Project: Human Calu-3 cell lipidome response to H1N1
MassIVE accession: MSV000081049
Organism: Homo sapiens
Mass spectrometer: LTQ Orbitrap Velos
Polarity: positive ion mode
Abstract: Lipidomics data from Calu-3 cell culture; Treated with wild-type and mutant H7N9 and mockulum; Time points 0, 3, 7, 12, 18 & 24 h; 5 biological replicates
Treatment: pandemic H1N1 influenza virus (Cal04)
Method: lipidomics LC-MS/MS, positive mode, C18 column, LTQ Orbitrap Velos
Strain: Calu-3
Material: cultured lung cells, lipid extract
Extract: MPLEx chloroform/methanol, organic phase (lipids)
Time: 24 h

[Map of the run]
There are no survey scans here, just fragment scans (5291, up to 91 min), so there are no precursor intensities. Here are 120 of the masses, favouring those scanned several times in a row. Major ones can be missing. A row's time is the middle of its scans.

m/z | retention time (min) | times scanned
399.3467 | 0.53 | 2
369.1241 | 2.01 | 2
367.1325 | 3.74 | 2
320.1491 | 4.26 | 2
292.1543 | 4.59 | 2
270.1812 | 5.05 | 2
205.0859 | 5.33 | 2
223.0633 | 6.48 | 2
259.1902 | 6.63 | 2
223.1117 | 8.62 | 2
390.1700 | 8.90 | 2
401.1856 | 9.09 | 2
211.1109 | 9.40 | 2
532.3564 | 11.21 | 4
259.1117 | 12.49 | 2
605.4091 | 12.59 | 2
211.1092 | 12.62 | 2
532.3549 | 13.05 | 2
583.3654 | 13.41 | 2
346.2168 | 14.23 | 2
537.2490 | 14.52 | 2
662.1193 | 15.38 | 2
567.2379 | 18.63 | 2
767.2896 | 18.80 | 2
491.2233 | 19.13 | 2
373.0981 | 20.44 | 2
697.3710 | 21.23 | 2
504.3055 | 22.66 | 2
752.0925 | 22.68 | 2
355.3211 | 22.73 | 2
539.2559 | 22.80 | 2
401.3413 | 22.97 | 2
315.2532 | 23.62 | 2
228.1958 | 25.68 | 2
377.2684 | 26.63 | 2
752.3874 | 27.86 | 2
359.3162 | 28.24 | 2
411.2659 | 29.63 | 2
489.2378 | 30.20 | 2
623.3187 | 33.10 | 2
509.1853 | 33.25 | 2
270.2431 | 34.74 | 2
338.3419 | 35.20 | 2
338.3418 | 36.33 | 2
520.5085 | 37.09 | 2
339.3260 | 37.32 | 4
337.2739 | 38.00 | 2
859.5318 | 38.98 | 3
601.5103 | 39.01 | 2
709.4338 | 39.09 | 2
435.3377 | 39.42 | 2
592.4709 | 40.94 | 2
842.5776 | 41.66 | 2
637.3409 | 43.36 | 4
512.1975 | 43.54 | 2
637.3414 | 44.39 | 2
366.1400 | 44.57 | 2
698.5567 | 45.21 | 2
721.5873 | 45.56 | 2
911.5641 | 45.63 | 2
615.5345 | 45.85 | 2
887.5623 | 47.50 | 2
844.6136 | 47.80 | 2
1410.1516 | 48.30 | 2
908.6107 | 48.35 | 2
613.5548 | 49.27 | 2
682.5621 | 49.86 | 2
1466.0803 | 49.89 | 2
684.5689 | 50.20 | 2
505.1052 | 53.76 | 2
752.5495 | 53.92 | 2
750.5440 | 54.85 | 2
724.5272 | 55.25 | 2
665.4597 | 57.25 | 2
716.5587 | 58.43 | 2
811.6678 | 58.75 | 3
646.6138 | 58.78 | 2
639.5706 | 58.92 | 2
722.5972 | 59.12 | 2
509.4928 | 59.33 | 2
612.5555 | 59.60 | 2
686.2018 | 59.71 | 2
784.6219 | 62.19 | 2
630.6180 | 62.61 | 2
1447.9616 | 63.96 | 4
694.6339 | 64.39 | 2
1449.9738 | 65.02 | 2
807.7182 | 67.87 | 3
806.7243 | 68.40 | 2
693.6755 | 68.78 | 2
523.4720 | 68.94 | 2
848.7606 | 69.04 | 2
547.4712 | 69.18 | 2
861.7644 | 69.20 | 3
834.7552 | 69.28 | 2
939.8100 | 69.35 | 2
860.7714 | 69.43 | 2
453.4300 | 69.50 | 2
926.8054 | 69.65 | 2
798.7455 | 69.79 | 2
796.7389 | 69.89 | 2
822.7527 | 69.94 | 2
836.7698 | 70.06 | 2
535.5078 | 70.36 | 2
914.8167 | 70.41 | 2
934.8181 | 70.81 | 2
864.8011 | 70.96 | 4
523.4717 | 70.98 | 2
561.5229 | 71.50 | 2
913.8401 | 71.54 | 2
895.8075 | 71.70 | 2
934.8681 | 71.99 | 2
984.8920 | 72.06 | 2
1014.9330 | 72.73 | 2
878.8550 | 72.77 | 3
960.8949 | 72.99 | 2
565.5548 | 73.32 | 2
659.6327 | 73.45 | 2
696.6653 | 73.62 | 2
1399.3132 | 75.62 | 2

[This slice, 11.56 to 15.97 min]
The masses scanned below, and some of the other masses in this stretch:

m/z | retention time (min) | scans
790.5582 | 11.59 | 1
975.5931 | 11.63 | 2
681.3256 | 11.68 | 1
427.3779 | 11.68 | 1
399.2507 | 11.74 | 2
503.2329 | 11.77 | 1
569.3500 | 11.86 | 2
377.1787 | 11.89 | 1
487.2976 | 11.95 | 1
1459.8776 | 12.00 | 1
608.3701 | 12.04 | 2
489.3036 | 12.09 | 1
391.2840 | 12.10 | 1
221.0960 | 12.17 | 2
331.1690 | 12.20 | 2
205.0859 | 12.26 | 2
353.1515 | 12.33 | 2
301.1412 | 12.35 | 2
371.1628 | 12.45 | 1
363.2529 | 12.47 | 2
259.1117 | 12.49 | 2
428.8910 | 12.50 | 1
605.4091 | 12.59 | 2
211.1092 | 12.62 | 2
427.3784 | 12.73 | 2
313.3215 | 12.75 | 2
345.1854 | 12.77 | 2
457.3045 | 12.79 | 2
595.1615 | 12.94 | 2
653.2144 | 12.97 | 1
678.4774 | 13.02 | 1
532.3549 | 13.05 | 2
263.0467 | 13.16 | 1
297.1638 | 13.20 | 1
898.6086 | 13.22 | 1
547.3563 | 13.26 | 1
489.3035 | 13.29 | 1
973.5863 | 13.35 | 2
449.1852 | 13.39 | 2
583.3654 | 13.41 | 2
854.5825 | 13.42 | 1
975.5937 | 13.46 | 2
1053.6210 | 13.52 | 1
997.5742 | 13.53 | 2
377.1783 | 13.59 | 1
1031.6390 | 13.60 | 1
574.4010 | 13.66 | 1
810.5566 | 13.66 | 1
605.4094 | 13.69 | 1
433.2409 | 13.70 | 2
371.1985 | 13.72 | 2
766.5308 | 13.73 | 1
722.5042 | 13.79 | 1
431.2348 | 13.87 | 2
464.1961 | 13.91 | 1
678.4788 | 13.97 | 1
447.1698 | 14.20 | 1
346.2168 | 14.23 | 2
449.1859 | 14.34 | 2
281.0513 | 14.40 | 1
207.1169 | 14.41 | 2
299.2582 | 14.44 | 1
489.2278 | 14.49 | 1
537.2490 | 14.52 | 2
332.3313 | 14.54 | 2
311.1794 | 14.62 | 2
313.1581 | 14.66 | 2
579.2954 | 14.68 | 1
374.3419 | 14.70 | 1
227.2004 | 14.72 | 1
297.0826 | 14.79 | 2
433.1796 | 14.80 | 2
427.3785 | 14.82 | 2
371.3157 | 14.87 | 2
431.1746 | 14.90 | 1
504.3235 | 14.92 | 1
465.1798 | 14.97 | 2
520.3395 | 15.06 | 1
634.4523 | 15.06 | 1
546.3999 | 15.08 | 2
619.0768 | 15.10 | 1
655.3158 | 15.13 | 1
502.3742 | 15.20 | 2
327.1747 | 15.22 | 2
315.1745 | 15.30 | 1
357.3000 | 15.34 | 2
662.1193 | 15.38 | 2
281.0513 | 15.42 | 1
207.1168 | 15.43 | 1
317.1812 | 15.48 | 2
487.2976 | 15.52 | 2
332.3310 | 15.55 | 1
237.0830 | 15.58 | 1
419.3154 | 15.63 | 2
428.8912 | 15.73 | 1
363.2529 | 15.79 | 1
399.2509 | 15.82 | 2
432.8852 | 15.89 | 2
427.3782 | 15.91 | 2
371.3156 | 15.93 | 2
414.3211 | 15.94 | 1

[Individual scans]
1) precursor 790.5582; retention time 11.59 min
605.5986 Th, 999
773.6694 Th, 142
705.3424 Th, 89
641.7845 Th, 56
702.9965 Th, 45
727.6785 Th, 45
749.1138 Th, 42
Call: Best ion formula, uncertain: C42H81NO10P+. Confidence 0.55.

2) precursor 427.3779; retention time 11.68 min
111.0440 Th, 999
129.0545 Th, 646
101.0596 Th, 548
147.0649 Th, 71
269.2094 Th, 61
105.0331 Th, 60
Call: Likely formula C26H50O4 ([M+H]+, ion C26H51O4+). Confidence 0.99.
Possible structures for C26H50O4 [M+H]+ (probability):
- bis(8-methylnonyl) hexanedioate, CC(C)CCCCCCCOC(=O)CCCCC(=O)OCCCCCCCC(C)C: 21%
- didecyl hexanedioate, CCCCCCCCCCOC(=O)CCCCC(=O)OCCCCCCCCCC: 8%
- bis(5-methyl-2-propan-2-ylhexyl) hexanedioate, CC(C)CCC(COC(=O)CCCCC(=O)OCC(CCC(C)C)C(C)C)C(C)C: 3%
- other: 68%

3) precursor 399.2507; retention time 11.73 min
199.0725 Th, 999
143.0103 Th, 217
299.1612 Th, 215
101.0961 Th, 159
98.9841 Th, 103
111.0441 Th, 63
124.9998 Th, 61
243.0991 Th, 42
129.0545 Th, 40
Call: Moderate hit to Tri(butoxyethyl)phosphate, CCCCOCCOP(=O)(OCCOCCCC)OCCOCCCC; C18H39O7P as [M+H]+. The formula is firmer than the structure.

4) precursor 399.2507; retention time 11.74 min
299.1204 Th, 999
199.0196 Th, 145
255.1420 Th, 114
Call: The ion is C18H40O7P+. A better scan would help confirm this. Some main peaks are unassigned, so the spectrum may be mixed.

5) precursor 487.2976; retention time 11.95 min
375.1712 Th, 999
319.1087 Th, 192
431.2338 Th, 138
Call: Likely formula C29H43O4P ([M+H]+, ion C29H44O4P+). Confidence 0.94.
Possible structures for C29H43O4P [M+H]+ (probability):
- CC(C)(C)c1cc2c(c(C(C)(C)C)c1)OP(=O)(O)Oc1c(cc(C(C)(C)C)cc1C(C)(C)C)C2: 48%
- CC(C)(C)c1ccc2c(C(C)(C)C)c1Cc1c(C(C)(C)C)ccc(c1C(C)(C)C)OP(=O)(O)O2: 4%
- COP1(=O)Oc2c(cc(C(C)(C)C)cc2C(C)(C)C)-c2cc(C(C)(C)C)cc(C(C)(C)C)c2O1: 4%
- CC(C)(C)c1cc2c(c(C(C)(C)C)c1)Cc1c(cc(C(C)(C)C)cc1C(C)(C)C)OP(=O)(O)O2: 4%
- other: 40%

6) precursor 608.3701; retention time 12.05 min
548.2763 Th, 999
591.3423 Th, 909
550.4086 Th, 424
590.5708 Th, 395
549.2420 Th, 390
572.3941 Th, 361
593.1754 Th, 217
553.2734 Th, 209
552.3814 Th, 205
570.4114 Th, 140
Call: Losses from the precursor: NH3 to 591.3423, HCl to 572.3941. No formula scored well. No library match.

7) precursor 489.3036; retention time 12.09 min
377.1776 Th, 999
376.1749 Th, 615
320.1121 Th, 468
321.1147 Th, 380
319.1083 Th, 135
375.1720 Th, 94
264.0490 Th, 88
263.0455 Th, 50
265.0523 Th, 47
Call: Best ion formula, uncertain: C29H44O4P+. What was isolated is the M+2 isotope of that ion.

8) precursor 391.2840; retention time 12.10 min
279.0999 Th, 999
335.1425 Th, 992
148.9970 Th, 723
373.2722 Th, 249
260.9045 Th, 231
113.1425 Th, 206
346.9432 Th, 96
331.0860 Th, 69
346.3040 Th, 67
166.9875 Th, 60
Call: Losses from the precursor: H2O to 373.2722. Best ion formula, uncertain: C24H39O4+. Some main peaks are unassigned, so the spectrum may be mixed.

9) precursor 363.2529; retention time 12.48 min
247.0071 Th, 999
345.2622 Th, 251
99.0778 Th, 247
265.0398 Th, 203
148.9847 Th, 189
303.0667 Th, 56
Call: The ion is C22H35O4+. A better scan would help confirm this. Some main peaks are unassigned, so the spectrum may be mixed.

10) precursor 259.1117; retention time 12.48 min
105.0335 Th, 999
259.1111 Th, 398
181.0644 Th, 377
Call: Assigned ions: 181.0644 C13H9O+, 105.0335 C7H5O+. Likely formula C19H14O ([M+H]+, ion C19H15O+). Confidence 0.91.
Possible structures for C19H14O [M+H]+ (probability):
- O=C(c1ccccc1)c1ccc(-c2ccccc2)cc1: 38%
- O=C(c1ccccc1)c1ccc2c3c(cccc13)CC2: 25%
- phenyl-(3-phenylphenyl)methanone, O=C(c1ccccc1)c1cccc(-c2ccccc2)c1: 7%
- 1,2-dihydroacenaphthylen-3-yl(phenyl)methanone, O=C(c1ccccc1)c1ccc2cccc3c2c1CC3: 5%
- other: 25%

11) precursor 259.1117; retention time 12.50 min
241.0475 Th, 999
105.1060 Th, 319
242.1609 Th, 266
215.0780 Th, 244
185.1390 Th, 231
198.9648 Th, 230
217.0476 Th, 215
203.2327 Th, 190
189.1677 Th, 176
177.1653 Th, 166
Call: The ion is C19H15O+. A better scan would help confirm this. Some main peaks are unassigned, so the spectrum may be mixed.

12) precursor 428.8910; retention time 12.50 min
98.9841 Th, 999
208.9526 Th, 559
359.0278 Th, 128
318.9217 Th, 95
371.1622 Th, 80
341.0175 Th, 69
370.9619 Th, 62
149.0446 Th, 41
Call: [M+H]+ of C9H15Cl6O4P; probably Tris(1,3-dichloro-2-propyl) phosphate, O=P(OC(CCl)CCl)(OC(CCl)CCl)OC(CCl)CCl or a near isomer. Confidence 0.77. Class: Organic phosphoric acids and derivatives.
Possible structures for C9H15Cl6O4P [M+H]+ (probability):
- Tris(1,3-dichloro-2-propyl) phosphate, O=P(OC(CCl)CCl)(OC(CCl)CCl)OC(CCl)CCl: 40%
- other: 60%

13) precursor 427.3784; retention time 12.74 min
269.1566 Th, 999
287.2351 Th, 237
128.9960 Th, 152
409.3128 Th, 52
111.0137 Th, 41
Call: The ion is C26H51O4+. A better scan would help confirm this. Some main peaks are unassigned, so the spectrum may be mixed.

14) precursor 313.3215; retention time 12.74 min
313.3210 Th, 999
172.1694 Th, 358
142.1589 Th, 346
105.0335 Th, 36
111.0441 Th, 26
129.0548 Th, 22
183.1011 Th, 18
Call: Likely formula C19H40N2O ([M+H]+, ion C19H41N2O+). Confidence 0.97. Class: Carboxylic acids and derivatives.
Possible structures for C19H40N2O [M+H]+ (probability):
- CCCCCCCCNCCC(=O)NCCCCCCCC (in silico): 10%
- other: 90%

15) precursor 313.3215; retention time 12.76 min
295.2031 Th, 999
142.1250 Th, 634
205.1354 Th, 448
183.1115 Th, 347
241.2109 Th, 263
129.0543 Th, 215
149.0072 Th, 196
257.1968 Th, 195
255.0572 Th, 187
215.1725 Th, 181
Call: The ion is C19H41N2O+. A better scan would help confirm this.

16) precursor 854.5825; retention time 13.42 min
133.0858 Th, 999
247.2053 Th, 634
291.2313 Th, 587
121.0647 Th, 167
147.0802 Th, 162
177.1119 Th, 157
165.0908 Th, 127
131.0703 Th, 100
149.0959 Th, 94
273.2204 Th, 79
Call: [M+NH4]+ of C43H80O15; a weak lead is CCCCCCCCCc1ccc(OCCOCCOCCOCCOCCOCCOCCOCCOCCOCCOCCOCCOCCOCCO)cc1 or something close to it. Confidence 0.52.
Possible structures for C43H80O15 [M+NH4]+ (probability):
- CCCCCCCCCc1ccc(OCCOCCOCCOCCOCCOCCOCCOCCOCCOCCOCCOCCOCCOCCO)cc1: 12%
- CCC(C)CCC(CC)c1ccc(OCCOCCOCCOCCOCCOCCOCCOCCOCCOCCOCCOCCOCCOCCO)cc1: 4%
- CCCCCCC(C)(C)c1ccc(OCCOCCOCCOCCOCCOCCOCCOCCOCCOCCOCCOCCOCCOCCO)cc1: 3%
- other: 81%

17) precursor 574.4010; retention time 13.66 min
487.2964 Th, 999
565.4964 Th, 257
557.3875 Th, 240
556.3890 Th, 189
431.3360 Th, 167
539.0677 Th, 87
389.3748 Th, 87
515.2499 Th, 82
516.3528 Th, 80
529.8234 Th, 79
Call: Losses from the precursor: H2O to 556.3890. Ranked ion formulas (unconfirmed): C32H58NNaO4P+, score 0.09. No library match.

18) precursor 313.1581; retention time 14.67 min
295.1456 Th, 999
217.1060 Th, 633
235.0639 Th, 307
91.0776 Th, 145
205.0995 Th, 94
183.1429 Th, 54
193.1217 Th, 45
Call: The ion is C23H21O+. A better scan would help confirm this.

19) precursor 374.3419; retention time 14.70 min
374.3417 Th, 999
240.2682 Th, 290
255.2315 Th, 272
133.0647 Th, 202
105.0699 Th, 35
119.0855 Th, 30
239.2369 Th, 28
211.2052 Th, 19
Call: Best ion formula, uncertain: C25H44NO+. This spectrum alone may not be enough to confirm it. Confidence 0.53.

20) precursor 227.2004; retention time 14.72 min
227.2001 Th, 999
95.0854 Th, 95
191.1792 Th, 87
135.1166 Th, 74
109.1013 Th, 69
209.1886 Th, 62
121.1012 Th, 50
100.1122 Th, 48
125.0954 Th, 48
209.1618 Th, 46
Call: Losses from the precursor: H2O to 209.1886, 2 H2O to 191.1792. Assigned ions: 191.1792 C14H23+, 95.0854 C7H11+. The ion is C14H27O2+.

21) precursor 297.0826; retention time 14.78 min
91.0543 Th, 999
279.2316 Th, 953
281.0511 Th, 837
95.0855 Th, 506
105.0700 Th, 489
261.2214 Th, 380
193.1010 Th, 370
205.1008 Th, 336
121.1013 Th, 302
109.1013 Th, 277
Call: Small ions: 95.0855 C7H11+, 91.0543 C7H7+. Possible markers: 91.0543 (benzyl or tropylium). No formula scored well. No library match.

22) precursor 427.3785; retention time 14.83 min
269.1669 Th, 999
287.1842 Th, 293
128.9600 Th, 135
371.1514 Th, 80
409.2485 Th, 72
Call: The ion is C26H51O4+. A better scan would help confirm this. Some main peaks are unassigned, so the spectrum may be mixed.

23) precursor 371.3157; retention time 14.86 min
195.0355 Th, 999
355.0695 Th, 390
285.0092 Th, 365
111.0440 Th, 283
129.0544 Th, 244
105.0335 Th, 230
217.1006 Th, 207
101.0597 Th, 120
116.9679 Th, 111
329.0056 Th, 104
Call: The ion is C22H43O4+. Some main peaks are unassigned, so the spectrum may be mixed.

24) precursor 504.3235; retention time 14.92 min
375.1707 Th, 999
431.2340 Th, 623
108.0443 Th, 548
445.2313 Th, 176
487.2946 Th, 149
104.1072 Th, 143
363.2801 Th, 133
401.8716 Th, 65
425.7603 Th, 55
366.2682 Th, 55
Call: Best ion formula, uncertain: C29H47NO4P+. A better scan would help confirm this. Confidence 0.73.

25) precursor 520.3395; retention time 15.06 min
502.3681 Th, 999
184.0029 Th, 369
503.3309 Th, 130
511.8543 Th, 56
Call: The ion is C26H51NO7P+. A better scan would help confirm this. Some main peaks are unassigned, so the spectrum may be mixed.

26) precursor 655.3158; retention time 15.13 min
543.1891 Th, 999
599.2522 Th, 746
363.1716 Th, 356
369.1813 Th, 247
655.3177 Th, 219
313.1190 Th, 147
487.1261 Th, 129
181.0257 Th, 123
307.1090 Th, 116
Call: Losses from the precursor: C4H8 to 599.2522. Ranked ion formulas (unconfirmed): C40H44N2NaO5+, score 0.28. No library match.

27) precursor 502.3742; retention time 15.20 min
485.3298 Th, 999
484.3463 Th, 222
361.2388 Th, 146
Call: The ion is C27H52NO7+. A better scan would help confirm this. Some main peaks are unassigned, so the spectrum may be mixed.

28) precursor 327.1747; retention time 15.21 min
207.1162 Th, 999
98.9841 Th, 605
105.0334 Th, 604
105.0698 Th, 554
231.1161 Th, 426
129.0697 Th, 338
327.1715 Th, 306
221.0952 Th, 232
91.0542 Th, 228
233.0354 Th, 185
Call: Fragment formulas: 231.1161 C18H15+, 207.1162 C16H15+, 105.0698 C8H9+, 105.0334 C7H5O+. Likely formula C24H22O ([M+H]+, ion C24H23O+). Confidence 0.78.

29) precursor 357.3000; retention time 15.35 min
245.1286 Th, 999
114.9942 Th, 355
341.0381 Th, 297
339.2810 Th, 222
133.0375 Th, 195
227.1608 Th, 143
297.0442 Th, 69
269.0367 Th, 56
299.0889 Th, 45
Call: The ion is C21H41O4+. A better scan would help confirm this. Some main peaks are unassigned, so the spectrum may be mixed.

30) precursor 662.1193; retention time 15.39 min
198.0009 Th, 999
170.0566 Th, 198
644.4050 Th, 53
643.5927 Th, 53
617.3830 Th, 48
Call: Ranked ion formulas (unconfirmed): C25H28NO20+, score 0.09. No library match.

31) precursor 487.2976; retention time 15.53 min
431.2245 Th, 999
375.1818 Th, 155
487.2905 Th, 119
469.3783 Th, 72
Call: The ion is C29H44O4P+. A better scan would help confirm this. Some main peaks are unassigned, so the spectrum may be mixed.

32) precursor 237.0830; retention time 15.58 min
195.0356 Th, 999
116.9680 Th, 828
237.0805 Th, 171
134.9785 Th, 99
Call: Reads as inorganic or metal-containing ion. Confidence 0.93.

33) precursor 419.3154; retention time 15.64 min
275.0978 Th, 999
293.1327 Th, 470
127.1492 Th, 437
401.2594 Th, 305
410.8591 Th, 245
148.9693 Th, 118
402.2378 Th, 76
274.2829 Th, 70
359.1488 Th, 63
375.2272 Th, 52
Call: Best ion formula, uncertain: C26H43O4+. Some main peaks are unassigned, so the spectrum may be mixed.

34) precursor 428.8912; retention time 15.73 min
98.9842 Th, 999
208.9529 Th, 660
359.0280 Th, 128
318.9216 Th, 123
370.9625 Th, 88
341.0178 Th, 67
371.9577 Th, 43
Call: The ion is C9H16Cl6O4P+.

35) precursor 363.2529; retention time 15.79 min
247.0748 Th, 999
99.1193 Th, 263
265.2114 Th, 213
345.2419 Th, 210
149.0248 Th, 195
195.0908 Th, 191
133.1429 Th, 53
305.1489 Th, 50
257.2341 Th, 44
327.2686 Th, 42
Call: Losses from the precursor: H2O to 345.2419. Best ion formula, uncertain: C22H35O4+. Some main peaks are unassigned, so the spectrum may be mixed.

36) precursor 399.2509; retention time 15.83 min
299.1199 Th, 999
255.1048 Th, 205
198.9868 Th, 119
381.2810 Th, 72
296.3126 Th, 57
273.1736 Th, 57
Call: The ion is C18H40O7P+. A better scan would help confirm this. Some main peaks are unassigned, so the spectrum may be mixed.

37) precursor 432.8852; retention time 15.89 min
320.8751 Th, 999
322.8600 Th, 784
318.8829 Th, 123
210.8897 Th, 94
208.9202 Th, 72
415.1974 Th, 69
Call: Reads as inorganic or metal-containing ion. A better scan would help confirm this. Confidence 0.78.

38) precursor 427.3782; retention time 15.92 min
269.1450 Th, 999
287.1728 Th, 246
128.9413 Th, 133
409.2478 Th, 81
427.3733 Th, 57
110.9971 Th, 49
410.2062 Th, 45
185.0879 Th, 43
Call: The ion is C26H51O4+. A better scan would help confirm this. Some main peaks are unassigned, so the spectrum may be mixed.

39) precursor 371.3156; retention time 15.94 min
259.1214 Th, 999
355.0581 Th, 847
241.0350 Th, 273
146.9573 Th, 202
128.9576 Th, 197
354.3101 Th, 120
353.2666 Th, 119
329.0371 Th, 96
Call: The ion is C22H43O4+. A better scan would help confirm this. Some main peaks are unassigned, so the spectrum may be mixed.

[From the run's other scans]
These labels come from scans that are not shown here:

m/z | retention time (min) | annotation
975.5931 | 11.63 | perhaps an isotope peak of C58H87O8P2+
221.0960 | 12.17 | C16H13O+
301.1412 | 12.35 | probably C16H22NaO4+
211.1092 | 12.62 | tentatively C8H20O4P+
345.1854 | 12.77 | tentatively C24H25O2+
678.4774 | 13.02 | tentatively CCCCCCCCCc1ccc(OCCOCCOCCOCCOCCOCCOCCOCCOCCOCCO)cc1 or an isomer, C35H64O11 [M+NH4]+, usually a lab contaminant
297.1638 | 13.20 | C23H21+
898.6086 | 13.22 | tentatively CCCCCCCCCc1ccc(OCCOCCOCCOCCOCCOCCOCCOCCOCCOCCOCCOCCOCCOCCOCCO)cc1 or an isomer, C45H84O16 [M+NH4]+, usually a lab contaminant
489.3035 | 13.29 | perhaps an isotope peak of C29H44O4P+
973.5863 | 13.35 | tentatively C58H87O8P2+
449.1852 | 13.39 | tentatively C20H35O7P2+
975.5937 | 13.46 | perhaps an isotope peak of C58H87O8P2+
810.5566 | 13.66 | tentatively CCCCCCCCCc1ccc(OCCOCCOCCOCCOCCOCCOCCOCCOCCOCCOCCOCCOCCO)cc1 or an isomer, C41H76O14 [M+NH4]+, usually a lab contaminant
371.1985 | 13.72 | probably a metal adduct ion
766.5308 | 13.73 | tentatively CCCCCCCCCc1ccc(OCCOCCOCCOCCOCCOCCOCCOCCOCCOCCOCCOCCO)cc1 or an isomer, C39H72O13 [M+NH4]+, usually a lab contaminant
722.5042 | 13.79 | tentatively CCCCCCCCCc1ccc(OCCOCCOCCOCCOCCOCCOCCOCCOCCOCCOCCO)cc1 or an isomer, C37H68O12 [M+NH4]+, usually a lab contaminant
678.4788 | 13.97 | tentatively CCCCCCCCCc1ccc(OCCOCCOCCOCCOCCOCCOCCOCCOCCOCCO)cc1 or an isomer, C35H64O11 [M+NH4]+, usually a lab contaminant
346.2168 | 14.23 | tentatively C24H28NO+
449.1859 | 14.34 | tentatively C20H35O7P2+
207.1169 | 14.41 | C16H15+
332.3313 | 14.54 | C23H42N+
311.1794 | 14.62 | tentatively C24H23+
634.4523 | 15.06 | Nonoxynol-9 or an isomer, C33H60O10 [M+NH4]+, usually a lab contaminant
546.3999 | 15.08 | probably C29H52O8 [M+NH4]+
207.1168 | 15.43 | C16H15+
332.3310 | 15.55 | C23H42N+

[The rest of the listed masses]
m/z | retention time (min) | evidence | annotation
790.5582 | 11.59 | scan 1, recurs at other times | tentatively C42H81NO10P+ (perhaps background, or a peak's tail)
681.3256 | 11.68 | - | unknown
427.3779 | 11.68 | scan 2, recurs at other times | probably C26H50O4 [M+H]+ (perhaps background, or a peak's tail)
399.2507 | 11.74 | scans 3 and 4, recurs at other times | tentatively Tri(butoxyethyl)phosphate or an isomer, C18H39O7P [M+H]+, usually a lab contaminant (perhaps background, or a peak's tail)
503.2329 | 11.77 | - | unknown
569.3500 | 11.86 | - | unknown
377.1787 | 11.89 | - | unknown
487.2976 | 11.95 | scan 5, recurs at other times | probably C29H43O4P [M+H]+ (perhaps background, or a peak's tail)
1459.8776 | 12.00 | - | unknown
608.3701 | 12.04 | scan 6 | unknown
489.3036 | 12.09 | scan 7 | perhaps an isotope peak of C29H44O4P+
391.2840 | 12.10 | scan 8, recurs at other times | tentatively C24H39O4+ (the spectrum may be mixed) (perhaps background, or a peak's tail)
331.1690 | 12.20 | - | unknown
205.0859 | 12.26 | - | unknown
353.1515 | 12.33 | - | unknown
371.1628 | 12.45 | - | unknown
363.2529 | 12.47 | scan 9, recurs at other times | probably C22H35O4+ (the spectrum may be mixed) (perhaps background, or a peak's tail)
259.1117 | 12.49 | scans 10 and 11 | probably C19H14O [M+H]+
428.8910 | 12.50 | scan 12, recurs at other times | likely Tris(1,3-dichloro-2-propyl) phosphate or an isomer, C9H15Cl6O4P [M+H]+, usually a lab contaminant (perhaps background, or a peak's tail)
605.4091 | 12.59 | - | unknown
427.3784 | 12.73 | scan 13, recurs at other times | probably C26H51O4+ (the spectrum may be mixed) (perhaps background, or a peak's tail)
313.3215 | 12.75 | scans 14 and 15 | probably C19H40N2O [M+H]+
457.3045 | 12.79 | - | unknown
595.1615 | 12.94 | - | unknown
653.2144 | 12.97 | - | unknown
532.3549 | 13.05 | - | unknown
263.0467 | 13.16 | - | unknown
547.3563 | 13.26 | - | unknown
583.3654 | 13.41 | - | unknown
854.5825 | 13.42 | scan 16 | tentatively CCCCCCCCCc1ccc(OCCOCCOCCOCCOCCOCCOCCOCCOCCOCCOCCOCCOCCOCCO)cc1 or an isomer, C43H80O15 [M+NH4]+, usually a lab contaminant
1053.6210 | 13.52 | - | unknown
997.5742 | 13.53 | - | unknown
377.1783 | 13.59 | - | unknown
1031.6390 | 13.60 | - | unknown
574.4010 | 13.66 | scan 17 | unknown
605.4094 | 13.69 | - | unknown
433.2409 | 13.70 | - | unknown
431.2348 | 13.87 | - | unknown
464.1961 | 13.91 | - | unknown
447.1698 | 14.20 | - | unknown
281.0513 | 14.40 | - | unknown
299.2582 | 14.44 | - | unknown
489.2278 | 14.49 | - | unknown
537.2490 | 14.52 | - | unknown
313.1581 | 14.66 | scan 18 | probably C23H21O+
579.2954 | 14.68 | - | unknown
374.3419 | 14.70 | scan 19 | tentatively C25H44NO+
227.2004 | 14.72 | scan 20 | probably C14H27O2+
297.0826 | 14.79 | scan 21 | unknown
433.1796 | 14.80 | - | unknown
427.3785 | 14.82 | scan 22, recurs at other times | probably C26H51O4+ (the spectrum may be mixed) (perhaps background, or a peak's tail)
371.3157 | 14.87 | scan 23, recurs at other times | probably C22H43O4+ (the spectrum may be mixed) (perhaps background, or a peak's tail)
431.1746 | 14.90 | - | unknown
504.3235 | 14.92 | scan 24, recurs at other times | tentatively C29H47NO4P+ (perhaps background, or a peak's tail)
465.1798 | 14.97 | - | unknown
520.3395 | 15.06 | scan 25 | probably C26H51NO7P+ (the spectrum may be mixed)
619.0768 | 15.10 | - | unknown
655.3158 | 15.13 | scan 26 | unknown
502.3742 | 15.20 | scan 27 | probably C27H52NO7+ (the spectrum may be mixed)
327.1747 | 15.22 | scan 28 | probably C24H22O [M+H]+
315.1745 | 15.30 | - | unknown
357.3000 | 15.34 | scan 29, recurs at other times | probably C21H41O4+ (the spectrum may be mixed) (perhaps background, or a peak's tail)
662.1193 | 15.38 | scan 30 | unknown
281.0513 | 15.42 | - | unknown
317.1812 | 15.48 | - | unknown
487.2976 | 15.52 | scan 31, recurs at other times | probably C29H44O4P+ (the spectrum may be mixed) (perhaps background, or a peak's tail)
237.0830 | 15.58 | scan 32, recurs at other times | probably an inorganic or metal-containing ion (perhaps background, or a peak's tail)
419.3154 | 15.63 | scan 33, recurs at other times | tentatively C26H43O4+ (the spectrum may be mixed) (perhaps background, or a peak's tail)
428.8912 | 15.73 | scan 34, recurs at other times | probably C9H16Cl6O4P+ (perhaps background, or a peak's tail)
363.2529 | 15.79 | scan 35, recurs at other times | tentatively C22H35O4+ (the spectrum may be mixed) (perhaps background, or a peak's tail)
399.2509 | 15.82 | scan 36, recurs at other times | probably C18H40O7P+ (the spectrum may be mixed) (perhaps background, or a peak's tail)
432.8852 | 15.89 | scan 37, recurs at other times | probably an inorganic or metal-containing ion (perhaps background, or a peak's tail)
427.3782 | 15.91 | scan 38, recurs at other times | probably C26H51O4+ (the spectrum may be mixed) (perhaps background, or a peak's tail)
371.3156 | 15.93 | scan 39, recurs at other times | probably C22H43O4+ (the spectrum may be mixed) (perhaps background, or a peak's tail)
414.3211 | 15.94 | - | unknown